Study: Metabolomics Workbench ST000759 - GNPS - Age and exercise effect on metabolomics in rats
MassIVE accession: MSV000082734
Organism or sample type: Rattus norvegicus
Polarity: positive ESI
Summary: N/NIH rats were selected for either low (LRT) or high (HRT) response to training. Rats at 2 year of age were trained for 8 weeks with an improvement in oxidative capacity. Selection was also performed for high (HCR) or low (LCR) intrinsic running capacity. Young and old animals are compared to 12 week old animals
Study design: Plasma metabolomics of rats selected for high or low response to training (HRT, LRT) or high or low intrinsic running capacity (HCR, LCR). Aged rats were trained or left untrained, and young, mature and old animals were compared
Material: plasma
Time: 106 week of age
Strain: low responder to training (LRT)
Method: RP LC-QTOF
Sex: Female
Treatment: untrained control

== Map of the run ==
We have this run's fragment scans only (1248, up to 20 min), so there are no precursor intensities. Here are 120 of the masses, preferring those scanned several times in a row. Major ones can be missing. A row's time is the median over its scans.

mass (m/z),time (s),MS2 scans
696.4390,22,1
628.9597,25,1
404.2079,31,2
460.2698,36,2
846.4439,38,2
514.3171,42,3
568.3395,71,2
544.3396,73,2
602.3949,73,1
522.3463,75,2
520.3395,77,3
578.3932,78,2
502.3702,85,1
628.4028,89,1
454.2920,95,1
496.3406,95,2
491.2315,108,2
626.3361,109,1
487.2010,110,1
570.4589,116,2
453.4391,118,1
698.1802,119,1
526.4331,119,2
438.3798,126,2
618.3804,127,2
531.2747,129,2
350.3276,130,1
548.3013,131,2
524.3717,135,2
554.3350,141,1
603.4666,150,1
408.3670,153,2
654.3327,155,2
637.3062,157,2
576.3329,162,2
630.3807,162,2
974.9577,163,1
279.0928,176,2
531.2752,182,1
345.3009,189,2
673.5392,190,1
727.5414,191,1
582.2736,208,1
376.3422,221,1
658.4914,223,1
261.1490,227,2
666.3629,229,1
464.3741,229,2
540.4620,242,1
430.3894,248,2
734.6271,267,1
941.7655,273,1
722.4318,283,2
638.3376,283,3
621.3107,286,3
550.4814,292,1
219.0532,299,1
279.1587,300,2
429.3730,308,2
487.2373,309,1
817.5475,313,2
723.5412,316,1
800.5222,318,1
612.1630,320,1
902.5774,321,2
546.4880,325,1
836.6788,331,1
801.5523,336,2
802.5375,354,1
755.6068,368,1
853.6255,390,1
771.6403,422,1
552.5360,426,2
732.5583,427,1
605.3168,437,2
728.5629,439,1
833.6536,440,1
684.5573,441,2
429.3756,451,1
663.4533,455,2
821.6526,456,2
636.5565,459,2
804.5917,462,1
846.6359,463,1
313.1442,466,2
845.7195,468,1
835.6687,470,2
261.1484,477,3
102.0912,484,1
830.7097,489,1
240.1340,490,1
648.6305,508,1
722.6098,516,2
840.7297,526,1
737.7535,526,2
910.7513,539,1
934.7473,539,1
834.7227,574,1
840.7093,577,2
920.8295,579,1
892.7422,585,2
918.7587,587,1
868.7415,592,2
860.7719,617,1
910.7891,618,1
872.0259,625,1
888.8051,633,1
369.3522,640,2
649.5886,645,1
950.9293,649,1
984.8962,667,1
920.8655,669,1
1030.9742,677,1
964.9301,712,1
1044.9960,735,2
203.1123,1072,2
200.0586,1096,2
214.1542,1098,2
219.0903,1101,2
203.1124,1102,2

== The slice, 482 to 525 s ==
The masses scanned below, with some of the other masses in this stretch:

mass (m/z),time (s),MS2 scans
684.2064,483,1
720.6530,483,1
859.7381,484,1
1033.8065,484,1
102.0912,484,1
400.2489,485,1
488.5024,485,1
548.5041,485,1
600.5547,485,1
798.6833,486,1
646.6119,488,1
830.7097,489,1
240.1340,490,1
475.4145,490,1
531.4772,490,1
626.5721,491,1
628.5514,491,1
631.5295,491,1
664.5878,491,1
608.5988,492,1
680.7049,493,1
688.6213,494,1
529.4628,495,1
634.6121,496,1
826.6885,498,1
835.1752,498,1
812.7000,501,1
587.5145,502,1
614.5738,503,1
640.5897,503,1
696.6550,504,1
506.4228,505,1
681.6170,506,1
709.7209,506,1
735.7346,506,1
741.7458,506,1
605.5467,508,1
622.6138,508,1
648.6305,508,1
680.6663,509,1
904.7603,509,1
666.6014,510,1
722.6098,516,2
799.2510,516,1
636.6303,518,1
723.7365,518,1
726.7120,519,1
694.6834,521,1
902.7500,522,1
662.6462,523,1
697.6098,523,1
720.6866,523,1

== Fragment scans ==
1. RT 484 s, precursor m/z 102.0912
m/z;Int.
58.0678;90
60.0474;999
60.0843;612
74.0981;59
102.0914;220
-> Best ion formula, uncertain: C5H12NO+.

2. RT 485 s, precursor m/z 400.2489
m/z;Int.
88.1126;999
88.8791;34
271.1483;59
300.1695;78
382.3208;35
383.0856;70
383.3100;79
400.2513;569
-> Low-mass fragments fit 88.1126 C5H14N+. Candidate ion formulas, none certain: C24H34NO4+, score 0.24.

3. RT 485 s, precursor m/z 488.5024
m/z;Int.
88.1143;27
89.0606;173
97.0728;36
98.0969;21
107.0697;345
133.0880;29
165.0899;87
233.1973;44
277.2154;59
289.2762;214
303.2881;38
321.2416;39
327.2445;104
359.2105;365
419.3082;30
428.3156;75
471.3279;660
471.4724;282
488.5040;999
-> Best ion formula, uncertain: C30H66NO3+.

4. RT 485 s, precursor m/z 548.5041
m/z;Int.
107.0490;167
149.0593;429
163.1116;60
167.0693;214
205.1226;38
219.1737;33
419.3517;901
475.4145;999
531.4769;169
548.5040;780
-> Likely Irganox 1076, CCCCCCCCCCCCCCCCCCOC(=O)CCc1cc(C(C)(C)C)c(O)c(C(C)(C)C)c1 or a close isomer (C35H62O3, [M+NH4]+). Likely class: Fatty Acyls.
Assigned peaks: 548.5040 precursor; 531.4769 C35H63O3+ loss of NH3; 475.4145 C31H55O3+ loss of C4H11N; 419.3517 C27H47O3+ loss of C8H19N; 167.0693 C9H11O3+; 163.1116 C11H15O+; 149.0593 C9H9O2+; 107.0490 C7H7O+
Chance of each structure for C35H62O3 [M+NH4]+: Irganox 1076, CCCCCCCCCCCCCCCCCCOC(=O)CCc1cc(C(C)(C)C)c(O)c(C(C)(C)C)c1 0.43; octadecyl 3-(2,3-ditert-butyl-4-hydroxyphenyl)propanoate, CCCCCCCCCCCCCCCCCCOC(=O)CCc1ccc(O)c(C(C)(C)C)c1C(C)(C)C 0.03; other 0.54

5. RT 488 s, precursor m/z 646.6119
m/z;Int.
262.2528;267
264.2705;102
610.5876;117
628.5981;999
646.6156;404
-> Mass differences fit H2O to 628.5981, 2 H2O to 610.5876. Candidate ion formulas, none certain: C40H81NNaO3+, score 0.23.

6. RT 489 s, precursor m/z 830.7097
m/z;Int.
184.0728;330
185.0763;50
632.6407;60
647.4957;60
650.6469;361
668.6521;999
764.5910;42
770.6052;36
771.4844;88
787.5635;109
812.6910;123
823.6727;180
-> Mass differences fit C6H10O5 to 668.6521, C6H12O6 to 650.6469.

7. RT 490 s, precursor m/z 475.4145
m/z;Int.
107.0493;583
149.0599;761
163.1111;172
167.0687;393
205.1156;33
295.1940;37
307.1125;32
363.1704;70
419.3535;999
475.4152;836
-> [M+H]+ of C31H54O3; a weak lead is octadecyl 3-(3-tert-butyl-4-hydroxyphenyl)propanoate, CCCCCCCCCCCCCCCCCCOC(=O)CCc1ccc(O)c(C(C)(C)C)c1 or something close to it. Likely class: Fatty Acyls.
Assigned peaks: 475.4152 precursor; 419.3535 C27H47O3+ loss of C4H8; 163.1111 C11H15O+; 149.0599 C9H9O2+; 107.0493 C7H7O+

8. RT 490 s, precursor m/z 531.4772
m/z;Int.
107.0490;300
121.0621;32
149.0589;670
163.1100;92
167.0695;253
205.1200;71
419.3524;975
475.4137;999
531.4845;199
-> Appears at about the same time as scan 4, and together they fit one molecule, C35H62O3, as [M+NH4]+ there and [M+H]+ here. Likely Irganox 1076, CCCCCCCCCCCCCCCCCCOC(=O)CCc1cc(C(C)(C)C)c(O)c(C(C)(C)C)c1 or a close isomer (C35H62O3, [M+H]+). Likely class: Fatty Acyls.
Assigned peaks: 475.4137 C31H55O3+ loss of C4H8; 419.3524 C27H47O3+ loss of C8H16; 167.0695 C9H11O3+; 149.0589 C9H9O2+; 107.0490 C7H7O+

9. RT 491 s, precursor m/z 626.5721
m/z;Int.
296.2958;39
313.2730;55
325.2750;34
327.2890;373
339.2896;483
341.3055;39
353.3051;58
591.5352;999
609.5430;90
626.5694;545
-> Fragments are those of a diacylglycerol. Mass fits DG 17:0_18:1, C38H72O5, as [M+NH4]+.
Assigned peaks: 626.5694 precursor; 609.5430 C38H73O5+ loss of NH3; 591.5352 C38H71O4+ loss of H2O + NH3; 353.3051 C22H41O3+; 339.2896 C21H39O3+; 327.2890 C20H39O3+; 313.2730 C19H37O3+

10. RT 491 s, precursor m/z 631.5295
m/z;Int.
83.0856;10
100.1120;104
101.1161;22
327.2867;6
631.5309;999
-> Appears at about the same time as scan 9, and the two masses fit one molecule, C38H72O5, as [M+NH4]+ there and [M+Na]+ here. That would make the ion C38H72NaO5+.

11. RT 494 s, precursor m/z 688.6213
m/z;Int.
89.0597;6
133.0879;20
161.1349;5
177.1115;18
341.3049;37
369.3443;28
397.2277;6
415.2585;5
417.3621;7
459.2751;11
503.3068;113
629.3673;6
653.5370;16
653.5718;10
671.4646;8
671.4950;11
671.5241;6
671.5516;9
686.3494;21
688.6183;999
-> Composition C42H83NNaO4+; not identified further. This ion alone may not settle the call.

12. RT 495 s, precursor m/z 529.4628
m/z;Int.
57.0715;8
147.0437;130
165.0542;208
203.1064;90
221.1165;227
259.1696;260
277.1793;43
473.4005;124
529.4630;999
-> [M+H]+ of C35H60O3; a weak lead is CCCCCCCCCCCCCCCCCCOC(=O)C=Cc1cc(C(C)(C)C)c(O)c(C(C)(C)C)c1 or something close to it. Likely class: Fatty Acyls.
Assigned peaks: 529.4630 precursor; 473.4005 C31H53O3+ loss of C4H8; 277.1793 C17H25O3+; 259.1696 C17H23O2+; 221.1165 C13H17O3+; 203.1064 C13H15O2+; 165.0542 C9H9O3+; 147.0437 C9H7O2+

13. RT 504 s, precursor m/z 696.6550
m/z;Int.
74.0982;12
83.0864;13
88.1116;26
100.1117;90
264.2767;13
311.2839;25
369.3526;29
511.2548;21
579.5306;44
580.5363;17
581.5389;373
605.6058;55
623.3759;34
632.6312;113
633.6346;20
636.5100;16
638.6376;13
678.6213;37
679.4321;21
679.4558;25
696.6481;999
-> Best ion formula, uncertain: C43H86NO5+. This scan alone may not settle the call.
Assigned peaks: 696.6481 precursor; 632.6312 C42H82NO2+ loss of CH2O2 + H2O; 369.3526 C27H45+; 100.1117 C6H14N+; 88.1116 C5H14N+

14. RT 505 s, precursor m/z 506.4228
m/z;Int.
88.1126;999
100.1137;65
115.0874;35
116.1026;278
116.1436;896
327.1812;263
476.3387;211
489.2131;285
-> Low-mass fragments fit 116.1436 C7H18N+, 88.1126 C5H14N+. Candidate ion formulas, none certain: C31H56NO4+, score 0.32.

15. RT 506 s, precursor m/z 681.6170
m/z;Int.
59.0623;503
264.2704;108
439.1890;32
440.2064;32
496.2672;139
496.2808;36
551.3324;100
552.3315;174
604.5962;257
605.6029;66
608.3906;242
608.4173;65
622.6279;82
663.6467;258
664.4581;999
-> Composition C41H81N2O5+; not identified further. This ion alone may not settle the call.

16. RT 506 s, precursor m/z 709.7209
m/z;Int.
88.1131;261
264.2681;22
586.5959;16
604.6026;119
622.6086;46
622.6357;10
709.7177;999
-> Low-mass fragments fit 88.1131 C5H14N+. Candidate ion formulas, none certain: C45H93N2O3+, score 0.20.

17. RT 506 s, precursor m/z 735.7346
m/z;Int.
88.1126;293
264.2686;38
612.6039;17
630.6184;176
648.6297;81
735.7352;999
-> Low-mass fragments fit 88.1126 C5H14N+. Candidate ion formulas, none certain: C47H95N2O3+, score 0.11.

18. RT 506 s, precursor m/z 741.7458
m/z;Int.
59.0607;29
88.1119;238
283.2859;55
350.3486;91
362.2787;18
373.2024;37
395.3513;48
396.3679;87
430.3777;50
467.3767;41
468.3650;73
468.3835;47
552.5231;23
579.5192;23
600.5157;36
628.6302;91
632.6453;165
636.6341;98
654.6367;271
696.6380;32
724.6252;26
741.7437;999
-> Low-mass fragments fit 88.1119 C5H14N+, 59.0607 C2H7N2+. Candidate ion formulas, none certain: C46H97N2O4+, score 0.27.

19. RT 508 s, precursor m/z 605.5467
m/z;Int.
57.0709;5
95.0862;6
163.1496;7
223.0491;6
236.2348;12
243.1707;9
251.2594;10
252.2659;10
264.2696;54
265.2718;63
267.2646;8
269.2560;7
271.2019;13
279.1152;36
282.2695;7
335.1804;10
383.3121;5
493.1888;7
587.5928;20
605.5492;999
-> Low-mass fragments fit 95.0862 C7H11+, 57.0709 C4H9+.

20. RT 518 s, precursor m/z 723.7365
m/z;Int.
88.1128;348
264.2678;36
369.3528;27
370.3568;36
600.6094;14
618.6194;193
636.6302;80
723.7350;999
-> Low-mass fragments fit 88.1128 C5H14N+. Candidate ion formulas, none certain: C46H95N2O3+, score 0.41.

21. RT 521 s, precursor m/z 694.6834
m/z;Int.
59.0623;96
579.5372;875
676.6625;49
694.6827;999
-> Likely inorganic or metal-containing ion.

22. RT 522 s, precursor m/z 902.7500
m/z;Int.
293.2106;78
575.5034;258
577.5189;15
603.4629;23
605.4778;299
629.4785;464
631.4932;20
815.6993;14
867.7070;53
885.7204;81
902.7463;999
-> Best ion formula, uncertain: C55H100NO8+.
Assigned peaks: 902.7463 precursor; 885.7204 C55H97O8+ loss of NH3; 867.7070 C55H95O7+ loss of H2O + NH3; 631.4932 C39H67O6+; 629.4785 C39H65O6+; 605.4778 C37H65O6+; 603.4629 C37H63O6+; 575.5034 C37H67O4+; 293.2106 C18H29O3+

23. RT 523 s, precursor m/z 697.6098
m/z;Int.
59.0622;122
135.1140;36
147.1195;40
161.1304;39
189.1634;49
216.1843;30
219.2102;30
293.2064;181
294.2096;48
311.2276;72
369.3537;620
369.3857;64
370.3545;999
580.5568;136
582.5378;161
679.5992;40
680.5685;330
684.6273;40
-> Likely inorganic or metal-containing ion. This scan alone may not settle the call.

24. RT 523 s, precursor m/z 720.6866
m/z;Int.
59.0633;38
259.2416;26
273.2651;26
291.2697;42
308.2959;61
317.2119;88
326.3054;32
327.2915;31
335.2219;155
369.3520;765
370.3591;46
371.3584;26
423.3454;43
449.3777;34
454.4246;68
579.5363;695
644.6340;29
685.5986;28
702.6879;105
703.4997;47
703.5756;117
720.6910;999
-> Candidate ion formulas, none certain: C46H90NO4+, score 0.69. Under C46H90NO4+: assigned product ions: 579.5363 C37H71O4+, 454.4246 C28H56NO3+, 423.3454 C26H47O4+, 369.3520 C27H45+, 327.2915 C20H39O3+, 326.3054 C20H40NO2+, 308.2959 C20H38NO+, 291.2697 C20H35O+.

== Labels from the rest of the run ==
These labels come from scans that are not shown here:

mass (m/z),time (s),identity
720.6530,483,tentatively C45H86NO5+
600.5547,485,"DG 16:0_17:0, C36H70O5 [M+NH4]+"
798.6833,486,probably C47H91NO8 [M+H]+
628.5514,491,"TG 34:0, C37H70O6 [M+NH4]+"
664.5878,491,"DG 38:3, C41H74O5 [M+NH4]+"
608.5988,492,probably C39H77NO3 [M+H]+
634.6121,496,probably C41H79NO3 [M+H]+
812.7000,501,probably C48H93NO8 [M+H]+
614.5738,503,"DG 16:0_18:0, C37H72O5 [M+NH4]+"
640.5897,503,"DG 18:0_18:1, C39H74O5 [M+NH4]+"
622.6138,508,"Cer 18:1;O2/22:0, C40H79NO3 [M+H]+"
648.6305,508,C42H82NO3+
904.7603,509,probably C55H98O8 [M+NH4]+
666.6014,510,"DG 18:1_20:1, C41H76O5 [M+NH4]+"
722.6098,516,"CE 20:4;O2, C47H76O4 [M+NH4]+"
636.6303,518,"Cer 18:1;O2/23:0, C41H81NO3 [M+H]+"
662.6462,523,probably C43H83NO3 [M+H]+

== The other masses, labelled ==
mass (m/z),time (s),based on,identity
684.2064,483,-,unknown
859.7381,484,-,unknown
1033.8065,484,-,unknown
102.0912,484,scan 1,tentatively C5H12NO+
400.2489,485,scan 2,unknown
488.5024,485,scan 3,tentatively C30H66NO3+
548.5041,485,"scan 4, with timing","probably [M+NH4]+ of the molecule that gives 531.4772 (likely Irganox 1076 or an isomer), usually a lab contaminant"
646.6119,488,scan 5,unknown
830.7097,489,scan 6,unknown
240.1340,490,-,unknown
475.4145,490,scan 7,"tentatively octadecyl 3-(3-tert-butyl-4-hydroxyphenyl)propanoate or an isomer, C31H54O3 [M+H]+, usually a lab contaminant"
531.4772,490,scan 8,"likely Irganox 1076 or an isomer, C35H62O3 [M+H]+, usually a lab contaminant"
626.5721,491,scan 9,"DG 17:0_18:1, C38H72O5 [M+NH4]+"
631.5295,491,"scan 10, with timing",probably [M+Na]+ of the molecule that gives 626.5721 (DG 17:0_18:1)
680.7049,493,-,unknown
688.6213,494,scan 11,probably C42H83NNaO4+
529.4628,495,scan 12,"tentatively CCCCCCCCCCCCCCCCCCOC(=O)C=Cc1cc(C(C)(C)C)c(O)c(C(C)(C)C)c1 or an isomer, C35H60O3 [M+H]+, usually a lab contaminant"
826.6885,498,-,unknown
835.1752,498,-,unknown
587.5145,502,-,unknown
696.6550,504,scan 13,tentatively C43H86NO5+
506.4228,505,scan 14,unknown
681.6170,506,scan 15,probably C41H81N2O5+
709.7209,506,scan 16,unknown
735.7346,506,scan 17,unknown
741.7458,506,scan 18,unknown
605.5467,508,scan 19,unknown
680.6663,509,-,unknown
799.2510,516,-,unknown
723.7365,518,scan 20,unknown
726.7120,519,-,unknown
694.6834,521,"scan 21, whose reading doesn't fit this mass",unknown
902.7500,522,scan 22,tentatively C55H100NO8+
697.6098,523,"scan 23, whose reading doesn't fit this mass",unknown
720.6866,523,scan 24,unknown

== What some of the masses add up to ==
- At 490 s, 2 masses probably come from one molecule, likely Irganox 1076 or an isomer (C35H62O3), usually a lab contaminant: 531.4772 [M+H]+ and 548.5041 [M+NH4]+.
- At 491 s, 2 masses probably come from one molecule, DG 17:0_18:1 (C38H72O5): 626.5721 [M+NH4]+ and 631.5295 [M+Na]+.